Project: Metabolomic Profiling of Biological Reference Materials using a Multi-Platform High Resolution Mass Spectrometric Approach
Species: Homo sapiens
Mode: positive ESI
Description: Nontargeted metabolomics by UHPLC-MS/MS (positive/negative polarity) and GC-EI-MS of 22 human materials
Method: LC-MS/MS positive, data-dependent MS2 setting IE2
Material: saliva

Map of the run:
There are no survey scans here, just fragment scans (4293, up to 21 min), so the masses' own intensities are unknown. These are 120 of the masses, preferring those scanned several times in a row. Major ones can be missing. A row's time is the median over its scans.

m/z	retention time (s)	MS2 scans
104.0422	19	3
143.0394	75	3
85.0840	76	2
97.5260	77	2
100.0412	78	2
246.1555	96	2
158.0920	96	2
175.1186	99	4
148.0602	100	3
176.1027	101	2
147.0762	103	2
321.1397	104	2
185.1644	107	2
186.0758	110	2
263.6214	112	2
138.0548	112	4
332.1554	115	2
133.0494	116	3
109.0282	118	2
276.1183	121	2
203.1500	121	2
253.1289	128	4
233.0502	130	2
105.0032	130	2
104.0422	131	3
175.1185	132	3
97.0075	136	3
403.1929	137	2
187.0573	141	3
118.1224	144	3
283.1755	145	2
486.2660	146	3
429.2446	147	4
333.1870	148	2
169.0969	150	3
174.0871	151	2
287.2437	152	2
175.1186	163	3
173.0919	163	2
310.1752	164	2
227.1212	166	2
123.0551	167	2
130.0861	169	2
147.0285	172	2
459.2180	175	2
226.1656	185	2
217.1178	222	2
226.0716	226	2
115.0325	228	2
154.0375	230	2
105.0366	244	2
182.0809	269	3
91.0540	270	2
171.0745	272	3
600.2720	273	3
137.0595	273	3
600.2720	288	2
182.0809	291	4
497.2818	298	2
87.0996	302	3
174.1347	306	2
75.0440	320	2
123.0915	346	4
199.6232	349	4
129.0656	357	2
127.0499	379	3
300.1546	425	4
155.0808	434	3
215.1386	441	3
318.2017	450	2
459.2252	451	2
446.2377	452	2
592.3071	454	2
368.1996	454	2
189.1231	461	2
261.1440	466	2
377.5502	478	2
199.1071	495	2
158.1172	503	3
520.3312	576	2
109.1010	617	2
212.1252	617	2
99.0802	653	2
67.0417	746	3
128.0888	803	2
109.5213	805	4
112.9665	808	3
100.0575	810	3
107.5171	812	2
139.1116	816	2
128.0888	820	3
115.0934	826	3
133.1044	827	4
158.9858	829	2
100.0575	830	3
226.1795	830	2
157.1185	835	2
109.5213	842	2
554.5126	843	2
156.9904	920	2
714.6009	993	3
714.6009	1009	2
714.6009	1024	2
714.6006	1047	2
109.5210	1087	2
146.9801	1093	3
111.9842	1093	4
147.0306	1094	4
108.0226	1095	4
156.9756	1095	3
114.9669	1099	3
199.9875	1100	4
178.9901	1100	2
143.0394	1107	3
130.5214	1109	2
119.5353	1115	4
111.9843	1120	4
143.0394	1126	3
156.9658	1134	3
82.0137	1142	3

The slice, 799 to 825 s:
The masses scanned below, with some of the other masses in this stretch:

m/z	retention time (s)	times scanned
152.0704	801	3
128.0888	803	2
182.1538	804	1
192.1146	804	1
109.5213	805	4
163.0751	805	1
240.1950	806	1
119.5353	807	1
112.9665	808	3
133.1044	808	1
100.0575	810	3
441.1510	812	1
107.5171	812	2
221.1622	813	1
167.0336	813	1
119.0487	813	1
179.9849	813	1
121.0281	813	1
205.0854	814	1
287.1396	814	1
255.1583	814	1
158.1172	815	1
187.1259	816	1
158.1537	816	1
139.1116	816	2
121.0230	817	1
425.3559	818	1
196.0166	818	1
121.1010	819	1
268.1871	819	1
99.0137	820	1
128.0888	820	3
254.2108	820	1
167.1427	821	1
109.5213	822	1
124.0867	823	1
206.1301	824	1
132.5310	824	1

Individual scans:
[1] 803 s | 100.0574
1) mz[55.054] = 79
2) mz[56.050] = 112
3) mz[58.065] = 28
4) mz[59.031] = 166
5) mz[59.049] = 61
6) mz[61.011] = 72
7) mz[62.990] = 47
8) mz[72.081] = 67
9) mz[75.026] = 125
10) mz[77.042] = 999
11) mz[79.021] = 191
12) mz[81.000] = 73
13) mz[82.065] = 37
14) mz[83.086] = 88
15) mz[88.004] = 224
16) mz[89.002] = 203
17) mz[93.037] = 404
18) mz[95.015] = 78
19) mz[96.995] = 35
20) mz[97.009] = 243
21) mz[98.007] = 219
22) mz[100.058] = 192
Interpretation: Unassigned.

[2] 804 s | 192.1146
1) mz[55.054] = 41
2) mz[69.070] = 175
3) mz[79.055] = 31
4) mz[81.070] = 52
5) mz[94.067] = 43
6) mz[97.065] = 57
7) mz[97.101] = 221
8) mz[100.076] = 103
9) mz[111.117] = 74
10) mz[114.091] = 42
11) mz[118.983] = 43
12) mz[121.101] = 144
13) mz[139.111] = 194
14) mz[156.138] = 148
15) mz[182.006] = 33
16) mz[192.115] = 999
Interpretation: Mass differences fit HCl to 156.138. By mass alone: 156.138 C9H18NO+, 139.111 C9H15O+, 121.101 C9H13+, 114.091 C6H12NO+, 111.117 C8H15+, 100.076 C5H10NO+, 97.101 C7H13+, 97.065 C6H9O+, 81.070 C6H9+, 69.070 C5H9+, 55.054 C4H7+.

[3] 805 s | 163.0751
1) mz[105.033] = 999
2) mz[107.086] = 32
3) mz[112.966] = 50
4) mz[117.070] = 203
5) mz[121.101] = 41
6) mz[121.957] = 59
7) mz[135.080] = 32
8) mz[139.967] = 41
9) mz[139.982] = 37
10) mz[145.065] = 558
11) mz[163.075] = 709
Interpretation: Ion C10H11O2+, likely [M+H]+ of C10H10O2; structure open. (p = 0.78).
Peak formulas, by exact mass: 105.033 = C7H5O+ (loss of C3H6O); 117.070 = C9H9+ (loss of CH2O2); 145.065 = C10H9O+ (loss of H2O); 163.075 = precursor
Ranked candidates for C10H10O2 [M+H]+: 0.06 Benzoylacetone, CC(=O)CC(=O)c1ccccc1; 0.03 4-oxo-4-phenylbutanal, O=CCCC(=O)c1ccccc1; 0.03 Allyl benzoate, C=CCOC(=O)c1ccccc1; 0.88 other

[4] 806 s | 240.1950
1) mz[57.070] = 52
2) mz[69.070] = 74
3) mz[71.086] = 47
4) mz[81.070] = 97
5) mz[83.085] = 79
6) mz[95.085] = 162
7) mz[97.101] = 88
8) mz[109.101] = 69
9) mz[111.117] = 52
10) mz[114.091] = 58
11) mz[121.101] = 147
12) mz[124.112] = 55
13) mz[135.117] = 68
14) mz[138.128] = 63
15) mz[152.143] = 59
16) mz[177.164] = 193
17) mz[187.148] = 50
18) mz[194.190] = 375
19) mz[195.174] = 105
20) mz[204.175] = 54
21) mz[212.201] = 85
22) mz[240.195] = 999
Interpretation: The ion is C14H26NO2+. (p = 1.00).
Peak formulas, by exact mass: 57.070 = C4H9+; 69.070 = C5H9+; 71.086 = C5H11+; 81.070 = C6H9+; 83.085 = C6H11+; 95.085 = C7H11+; 97.101 = C7H13+; 109.101 = C8H13+; 111.117 = C8H15+; 114.091 = C6H12NO+; 121.101 = C9H13+; 124.112 = C8H14N+; 135.117 = C10H15+; 138.128 = C9H16N+; 152.143 = C10H18N+ (loss of C4H8O2); 177.164 = C13H21+ (loss of CH5NO2); 187.148 = C14H19+ (loss of 2 H2O + NH3); 194.190 = C13H24N+ (loss of CH2O2); 195.174 = C13H23O+ (loss of CH3NO); 204.175 = C14H22N+ (loss of 2 H2O); 212.201 = C13H26NO+ (loss of CO); 240.195 = precursor
Ranked candidates: 0.11 14-amino-14-oxotetradecanoic acid, NC(=O)CCCCCCCCCCCCC(=O)O as [M+H-H2O]+ (in silico); 0.09 azacyclopentadecane-2,15-dione, O=C1CCCCCCCCCCCCC(=O)N1 as [M+H]+; 0.05 13-cyanotridecanoic acid, N#CCCCCCCCCCCCCC(=O)O as [M+H]+; 0.75 other

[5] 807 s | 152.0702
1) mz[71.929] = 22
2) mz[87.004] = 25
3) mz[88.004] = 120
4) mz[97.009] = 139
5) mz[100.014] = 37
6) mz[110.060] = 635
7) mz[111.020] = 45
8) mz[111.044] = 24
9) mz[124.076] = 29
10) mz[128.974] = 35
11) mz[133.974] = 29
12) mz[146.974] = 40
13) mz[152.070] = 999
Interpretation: C8H9NO2, seen as [M+H]+; assigned to Acetaminophen, CC(=O)Nc1ccc(O)cc1. (p = 0.93).
Peak formulas, by exact mass: 110.060 = C6H8NO+ (loss of C2H2O); 124.076 = C7H10NO+ (loss of CO); 152.070 = precursor
Ranked candidates for C8H9NO2 [M+H]+: 0.93 Acetaminophen, CC(=O)Nc1ccc(O)cc1; 0.07 other

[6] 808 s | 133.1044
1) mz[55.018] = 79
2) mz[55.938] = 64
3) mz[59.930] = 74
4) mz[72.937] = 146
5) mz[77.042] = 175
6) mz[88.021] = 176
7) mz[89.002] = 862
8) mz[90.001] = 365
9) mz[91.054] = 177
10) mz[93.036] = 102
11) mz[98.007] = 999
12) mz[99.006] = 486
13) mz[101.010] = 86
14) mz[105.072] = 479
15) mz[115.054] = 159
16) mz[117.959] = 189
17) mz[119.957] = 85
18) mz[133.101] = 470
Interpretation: Tentative composition C7H17S+. The call may need more than this one scan. Much of the strong signal is not assigned to this ion.

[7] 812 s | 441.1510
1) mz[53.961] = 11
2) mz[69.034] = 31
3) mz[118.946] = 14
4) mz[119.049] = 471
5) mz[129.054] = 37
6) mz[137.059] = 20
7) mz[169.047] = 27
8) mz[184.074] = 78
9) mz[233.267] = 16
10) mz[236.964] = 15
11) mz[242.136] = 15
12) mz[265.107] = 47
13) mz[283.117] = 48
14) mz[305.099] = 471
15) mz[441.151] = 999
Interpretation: Ion C22H26NaO8+, likely [M+Na]+ of C22H26O8; structure open. (p = 0.95). Class: Benzene and substituted derivatives.
Peak formulas, by exact mass: 69.034 = C4H5O+; 119.049 = C8H7O+; 129.054 = C6H9O3+; 137.059 = C8H9O2+; 169.047 = C6H10NaO4+; 265.107 = C14H17O5+; 283.117 = C14H19O6+; 305.099 = C14H18NaO6+; 441.151 = precursor

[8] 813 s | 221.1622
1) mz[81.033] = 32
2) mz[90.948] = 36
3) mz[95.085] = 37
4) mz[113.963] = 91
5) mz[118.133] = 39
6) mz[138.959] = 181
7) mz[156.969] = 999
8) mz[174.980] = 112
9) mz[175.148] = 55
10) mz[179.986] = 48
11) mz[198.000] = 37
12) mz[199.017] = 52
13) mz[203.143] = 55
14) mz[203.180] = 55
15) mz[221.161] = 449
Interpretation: The ion is C11H22N2NaO+. Another ion of the same compound would help confirm this. Much of the strong signal is not assigned to this ion.

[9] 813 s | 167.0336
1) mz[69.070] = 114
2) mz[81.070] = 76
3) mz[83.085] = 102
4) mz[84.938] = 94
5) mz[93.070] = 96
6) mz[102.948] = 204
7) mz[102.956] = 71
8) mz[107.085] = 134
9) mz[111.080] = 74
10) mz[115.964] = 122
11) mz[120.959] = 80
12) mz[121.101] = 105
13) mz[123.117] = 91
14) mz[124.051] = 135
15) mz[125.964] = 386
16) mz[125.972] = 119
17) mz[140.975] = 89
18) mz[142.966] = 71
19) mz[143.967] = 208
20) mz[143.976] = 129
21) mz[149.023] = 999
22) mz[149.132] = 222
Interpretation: Ion C8H7O4+, likely [M+H]+ of C8H6O4; structure open.

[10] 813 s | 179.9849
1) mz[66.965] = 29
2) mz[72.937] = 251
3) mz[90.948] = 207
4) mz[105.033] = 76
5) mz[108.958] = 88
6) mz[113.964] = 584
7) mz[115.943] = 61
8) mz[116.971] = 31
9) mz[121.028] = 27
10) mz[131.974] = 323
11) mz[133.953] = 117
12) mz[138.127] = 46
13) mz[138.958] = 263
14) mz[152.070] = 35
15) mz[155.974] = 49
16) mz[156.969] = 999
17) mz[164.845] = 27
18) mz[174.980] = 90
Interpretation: Likely iron adduct ion: FeC5H6N3O+. (p = 0.94)

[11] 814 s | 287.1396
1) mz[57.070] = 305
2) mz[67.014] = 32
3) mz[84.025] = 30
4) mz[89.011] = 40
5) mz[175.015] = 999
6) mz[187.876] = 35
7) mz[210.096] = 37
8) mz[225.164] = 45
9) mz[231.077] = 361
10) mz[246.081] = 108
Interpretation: Ion C14H24O4P+, likely [M+H]+ of C14H23O4P; structure open. (p = 0.95).
Peak formulas, by exact mass: 57.070 = C4H9+; 175.015 = C6H8O4P+; 231.077 = C10H16O4P+ (loss of C4H8)
Ranked candidates for C14H23O4P [M+H]+: 0.33 (2,4-ditert-butylphenyl) dihydrogen phosphate, CC(C)(C)c1ccc(OP(=O)(O)O)c(C(C)(C)C)c1; 0.05 (3,5-ditert-butylphenyl) dihydrogen phosphate, CC(C)(C)c1cc(OP(=O)(O)O)cc(C(C)(C)C)c1; 0.62 other

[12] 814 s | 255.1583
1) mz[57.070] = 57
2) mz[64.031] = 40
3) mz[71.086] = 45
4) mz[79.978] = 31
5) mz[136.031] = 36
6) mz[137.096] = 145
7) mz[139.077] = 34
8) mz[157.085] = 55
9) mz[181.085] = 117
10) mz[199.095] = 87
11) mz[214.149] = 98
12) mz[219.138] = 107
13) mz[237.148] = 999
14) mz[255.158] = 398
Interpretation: Ion C14H23O4+, likely [M+H]+ of C14H22O4; structure open. (p = 0.94).
Peak formulas, by exact mass: 57.070 = C4H9+; 71.086 = C5H11+; 137.096 = C9H13O+; 157.085 = C8H13O3+ (loss of C6H10O); 181.085 = C10H13O3+ (loss of C4H10O); 199.095 = C10H15O4+ (loss of C4H8); 219.138 = C14H19O2+ (loss of 2 H2O); 237.148 = C14H21O3+ (loss of H2O); 255.158 = precursor
Ranked candidates for C14H22O4 [M+H]+: 0.10 CC(C)CCC(=O)C1=C(O)C(CC(C)C)OC1=O; 0.10 CC(C)CCC1OC(=O)C(C(=O)CC(C)C)=C1O; 0.80 other

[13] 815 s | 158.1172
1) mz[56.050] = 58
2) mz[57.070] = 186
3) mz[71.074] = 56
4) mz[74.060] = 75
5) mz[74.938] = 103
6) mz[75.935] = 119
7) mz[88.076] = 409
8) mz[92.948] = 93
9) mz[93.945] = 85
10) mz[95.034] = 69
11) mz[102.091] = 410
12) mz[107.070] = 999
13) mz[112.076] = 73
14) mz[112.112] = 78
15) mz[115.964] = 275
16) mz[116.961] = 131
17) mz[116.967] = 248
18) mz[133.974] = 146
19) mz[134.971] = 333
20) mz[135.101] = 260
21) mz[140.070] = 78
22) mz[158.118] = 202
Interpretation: Tentative composition C8H16NO2+.

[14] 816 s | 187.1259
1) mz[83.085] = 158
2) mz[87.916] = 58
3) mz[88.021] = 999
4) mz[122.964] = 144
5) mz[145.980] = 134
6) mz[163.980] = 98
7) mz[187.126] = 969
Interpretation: Tentatively 3-cyclohexyl-1,1-dimethylthiourea, CN(C)C(=S)NC1CCCCC1 (C9H18N2S, [M+H]+). (p = 0.61).
Peak formulas, by exact mass: 83.085 = C6H11+; 88.021 = C3H6NS+ (loss of C6H13N); 187.126 = precursor
Ranked candidates for C9H18N2S [M+H]+: 0.61 3-cyclohexyl-1,1-dimethylthiourea, CN(C)C(=S)NC1CCCCC1; 0.39 other

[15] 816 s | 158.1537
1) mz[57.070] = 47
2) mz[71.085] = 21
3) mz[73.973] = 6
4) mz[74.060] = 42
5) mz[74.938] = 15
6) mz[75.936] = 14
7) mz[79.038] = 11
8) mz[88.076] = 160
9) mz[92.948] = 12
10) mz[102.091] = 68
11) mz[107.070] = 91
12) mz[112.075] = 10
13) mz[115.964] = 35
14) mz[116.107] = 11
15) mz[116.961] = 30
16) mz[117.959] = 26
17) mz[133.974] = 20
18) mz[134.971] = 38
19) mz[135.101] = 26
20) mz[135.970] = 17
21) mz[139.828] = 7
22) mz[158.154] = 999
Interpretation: The ion is C9H20NO+. May be an in-source fragment. (p = 0.96).
Peak formulas, by exact mass: 57.070 = C4H9+; 71.085 = C5H11+ (loss of C4H9NO); 74.060 = C3H8NO+ (loss of C6H12); 88.076 = C4H10NO+ (loss of C5H10); 102.091 = C5H12NO+ (loss of C4H8); 116.107 = C6H14NO+ (loss of C3H6); 158.154 = precursor

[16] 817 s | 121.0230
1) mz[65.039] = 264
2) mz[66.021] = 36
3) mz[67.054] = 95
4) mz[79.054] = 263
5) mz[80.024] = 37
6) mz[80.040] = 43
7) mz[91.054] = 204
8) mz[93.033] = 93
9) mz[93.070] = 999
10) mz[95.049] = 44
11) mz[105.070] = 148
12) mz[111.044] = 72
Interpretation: No annotation.

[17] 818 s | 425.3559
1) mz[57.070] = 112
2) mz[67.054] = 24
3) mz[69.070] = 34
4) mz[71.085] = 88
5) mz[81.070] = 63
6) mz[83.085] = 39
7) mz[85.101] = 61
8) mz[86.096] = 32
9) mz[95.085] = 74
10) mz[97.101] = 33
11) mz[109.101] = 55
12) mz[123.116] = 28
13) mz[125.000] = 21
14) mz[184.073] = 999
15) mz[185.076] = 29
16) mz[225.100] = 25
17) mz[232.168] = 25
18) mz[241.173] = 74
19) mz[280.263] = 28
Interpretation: By mass alone: 109.101 C8H13+, 95.085 C7H11+, 85.101 C6H13+, 81.070 C6H9+, 71.085 C5H11+, 57.070 C4H9+.

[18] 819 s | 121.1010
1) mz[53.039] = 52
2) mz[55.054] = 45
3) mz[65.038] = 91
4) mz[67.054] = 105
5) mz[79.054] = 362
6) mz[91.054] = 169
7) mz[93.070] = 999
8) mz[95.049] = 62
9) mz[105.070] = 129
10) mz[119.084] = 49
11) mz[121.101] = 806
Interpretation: The ion is C9H13+. (p = 1.00).
Peak formulas, by exact mass: 53.039 = C4H5+ (loss of C5H8); 55.054 = C4H7+ (loss of C5H6); 65.038 = C5H5+ (loss of C4H8); 67.054 = C5H7+ (loss of C4H6); 79.054 = C6H7+ (loss of C3H6); 91.054 = C7H7+ (loss of C2H6); 93.070 = C7H9+ (loss of C2H4); 105.070 = C8H9+ (loss of CH4); 121.101 = precursor

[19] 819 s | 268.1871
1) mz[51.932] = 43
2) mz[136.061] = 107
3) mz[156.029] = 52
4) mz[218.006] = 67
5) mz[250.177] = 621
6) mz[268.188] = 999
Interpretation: Mass differences fit H2O to 250.177. By mass alone: 136.061 C5H6N5+.

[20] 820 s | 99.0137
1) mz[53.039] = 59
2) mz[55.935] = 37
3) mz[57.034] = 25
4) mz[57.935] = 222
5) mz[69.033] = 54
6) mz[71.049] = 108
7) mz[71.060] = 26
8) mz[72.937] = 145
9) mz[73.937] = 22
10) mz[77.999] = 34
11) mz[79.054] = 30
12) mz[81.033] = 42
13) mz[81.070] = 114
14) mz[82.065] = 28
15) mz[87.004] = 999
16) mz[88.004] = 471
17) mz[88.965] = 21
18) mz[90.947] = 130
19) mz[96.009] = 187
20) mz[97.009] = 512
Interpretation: By mass alone: 53.039 C4H5+.

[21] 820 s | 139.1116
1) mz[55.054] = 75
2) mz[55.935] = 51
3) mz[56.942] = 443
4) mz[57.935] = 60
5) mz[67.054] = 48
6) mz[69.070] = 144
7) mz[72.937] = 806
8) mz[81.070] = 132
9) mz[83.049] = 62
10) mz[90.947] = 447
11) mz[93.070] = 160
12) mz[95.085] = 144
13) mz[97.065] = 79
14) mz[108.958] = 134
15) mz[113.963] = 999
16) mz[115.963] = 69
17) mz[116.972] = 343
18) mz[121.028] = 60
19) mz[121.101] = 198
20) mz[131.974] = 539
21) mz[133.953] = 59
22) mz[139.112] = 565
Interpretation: Tentative composition C9H15O+. Much of the strong signal is not assigned to this ion.

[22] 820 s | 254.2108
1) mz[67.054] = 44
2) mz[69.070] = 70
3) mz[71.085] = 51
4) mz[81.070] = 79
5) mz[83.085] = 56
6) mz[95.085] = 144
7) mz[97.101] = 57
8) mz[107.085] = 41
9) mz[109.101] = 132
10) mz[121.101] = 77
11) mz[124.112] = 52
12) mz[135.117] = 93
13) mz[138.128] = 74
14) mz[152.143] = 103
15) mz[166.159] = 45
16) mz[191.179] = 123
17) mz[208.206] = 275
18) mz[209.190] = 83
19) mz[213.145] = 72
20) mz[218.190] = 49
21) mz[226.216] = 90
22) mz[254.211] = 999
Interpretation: The ion is C15H28NO2+. (p = 0.99).
Peak formulas, by exact mass: 67.054 = C5H7+; 69.070 = C5H9+; 71.085 = C5H11+; 81.070 = C6H9+; 83.085 = C6H11+; 95.085 = C7H11+; 97.101 = C7H13+; 107.085 = C8H11+; 109.101 = C8H13+; 121.101 = C9H13+; 124.112 = C8H14N+; 135.117 = C10H15+; 138.128 = C9H16N+; 152.143 = C10H18N+; 166.159 = C11H20N+ (loss of C4H8O2); 191.179 = C14H23+ (loss of CH5NO2); 208.206 = C14H26N+ (loss of CH2O2); 209.190 = C14H25O+ (loss of CH3NO); 218.190 = C15H24N+ (loss of 2 H2O); 226.216 = C14H28NO+ (loss of CO); 254.211 = precursor

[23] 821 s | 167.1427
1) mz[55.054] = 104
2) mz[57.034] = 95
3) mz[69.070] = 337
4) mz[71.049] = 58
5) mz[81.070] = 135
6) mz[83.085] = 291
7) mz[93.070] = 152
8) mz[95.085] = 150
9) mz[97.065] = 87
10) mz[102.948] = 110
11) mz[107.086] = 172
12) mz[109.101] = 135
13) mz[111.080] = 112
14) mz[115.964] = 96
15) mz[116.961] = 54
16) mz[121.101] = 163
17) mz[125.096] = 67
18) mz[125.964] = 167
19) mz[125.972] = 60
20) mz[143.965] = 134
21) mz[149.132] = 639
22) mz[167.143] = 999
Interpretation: The ion is C11H19O+. (p = 1.00).
Peak formulas, by exact mass: 55.054 = C4H7+; 57.034 = C3H5O+; 69.070 = C5H9+ (loss of C6H10O); 71.049 = C4H7O+ (loss of C7H12); 81.070 = C6H9+ (loss of C5H10O); 83.085 = C6H11+ (loss of C5H8O); 93.070 = C7H9+ (loss of C4H10O); 95.085 = C7H11+ (loss of C4H8O); 97.065 = C6H9O+ (loss of C5H10); 107.086 = C8H11+ (loss of C3H8O); 109.101 = C8H13+ (loss of C3H6O); 111.080 = C7H11O+ (loss of C4H8); 121.101 = C9H13+ (loss of C2H6O); 125.096 = C8H13O+ (loss of C3H6); 149.132 = C11H17+ (loss of H2O); 167.143 = precursor

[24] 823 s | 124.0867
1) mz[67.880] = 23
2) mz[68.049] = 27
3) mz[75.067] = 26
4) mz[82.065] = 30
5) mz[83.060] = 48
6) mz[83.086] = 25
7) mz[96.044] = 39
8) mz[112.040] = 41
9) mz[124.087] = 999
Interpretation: The ion is C6H10N3+.

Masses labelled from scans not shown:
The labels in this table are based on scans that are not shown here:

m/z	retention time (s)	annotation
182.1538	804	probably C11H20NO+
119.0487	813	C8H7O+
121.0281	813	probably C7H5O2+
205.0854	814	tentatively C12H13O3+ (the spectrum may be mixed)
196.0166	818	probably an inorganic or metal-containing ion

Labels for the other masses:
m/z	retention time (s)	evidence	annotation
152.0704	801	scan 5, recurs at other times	Acetaminophen, C8H9NO2 [M+H]+ (perhaps background, or a peak's tail)
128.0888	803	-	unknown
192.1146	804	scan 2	unknown
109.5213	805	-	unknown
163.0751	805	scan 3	probably C10H10O2 [M+H]+
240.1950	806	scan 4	C14H26NO2+
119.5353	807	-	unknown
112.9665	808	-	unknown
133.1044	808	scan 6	tentatively C7H17S+ (the spectrum may be mixed)
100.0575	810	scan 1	unknown
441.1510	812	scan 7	probably C22H26O8 [M+Na]+
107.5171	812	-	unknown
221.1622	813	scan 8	probably C11H22N2NaO+ (the spectrum may be mixed)
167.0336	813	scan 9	probably C8H6O4 [M+H]+
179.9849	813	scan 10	probably an iron adduct ion
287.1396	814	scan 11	probably C14H23O4P [M+H]+
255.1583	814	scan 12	probably C14H22O4 [M+H]+
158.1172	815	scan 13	tentatively C8H16NO2+
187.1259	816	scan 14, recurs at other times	tentatively 3-cyclohexyl-1,1-dimethylthiourea, C9H18N2S [M+H]+ (perhaps background, or a peak's tail)
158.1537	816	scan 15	C9H20NO+
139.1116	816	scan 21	tentatively C9H15O+ (the spectrum may be mixed)
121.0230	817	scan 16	unknown
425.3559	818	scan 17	unknown
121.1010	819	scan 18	C9H13+
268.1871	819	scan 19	unknown
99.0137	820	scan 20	unknown
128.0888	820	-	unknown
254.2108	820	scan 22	C15H28NO2+
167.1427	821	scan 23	C11H19O+
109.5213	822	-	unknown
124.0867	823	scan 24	probably C6H10N3+
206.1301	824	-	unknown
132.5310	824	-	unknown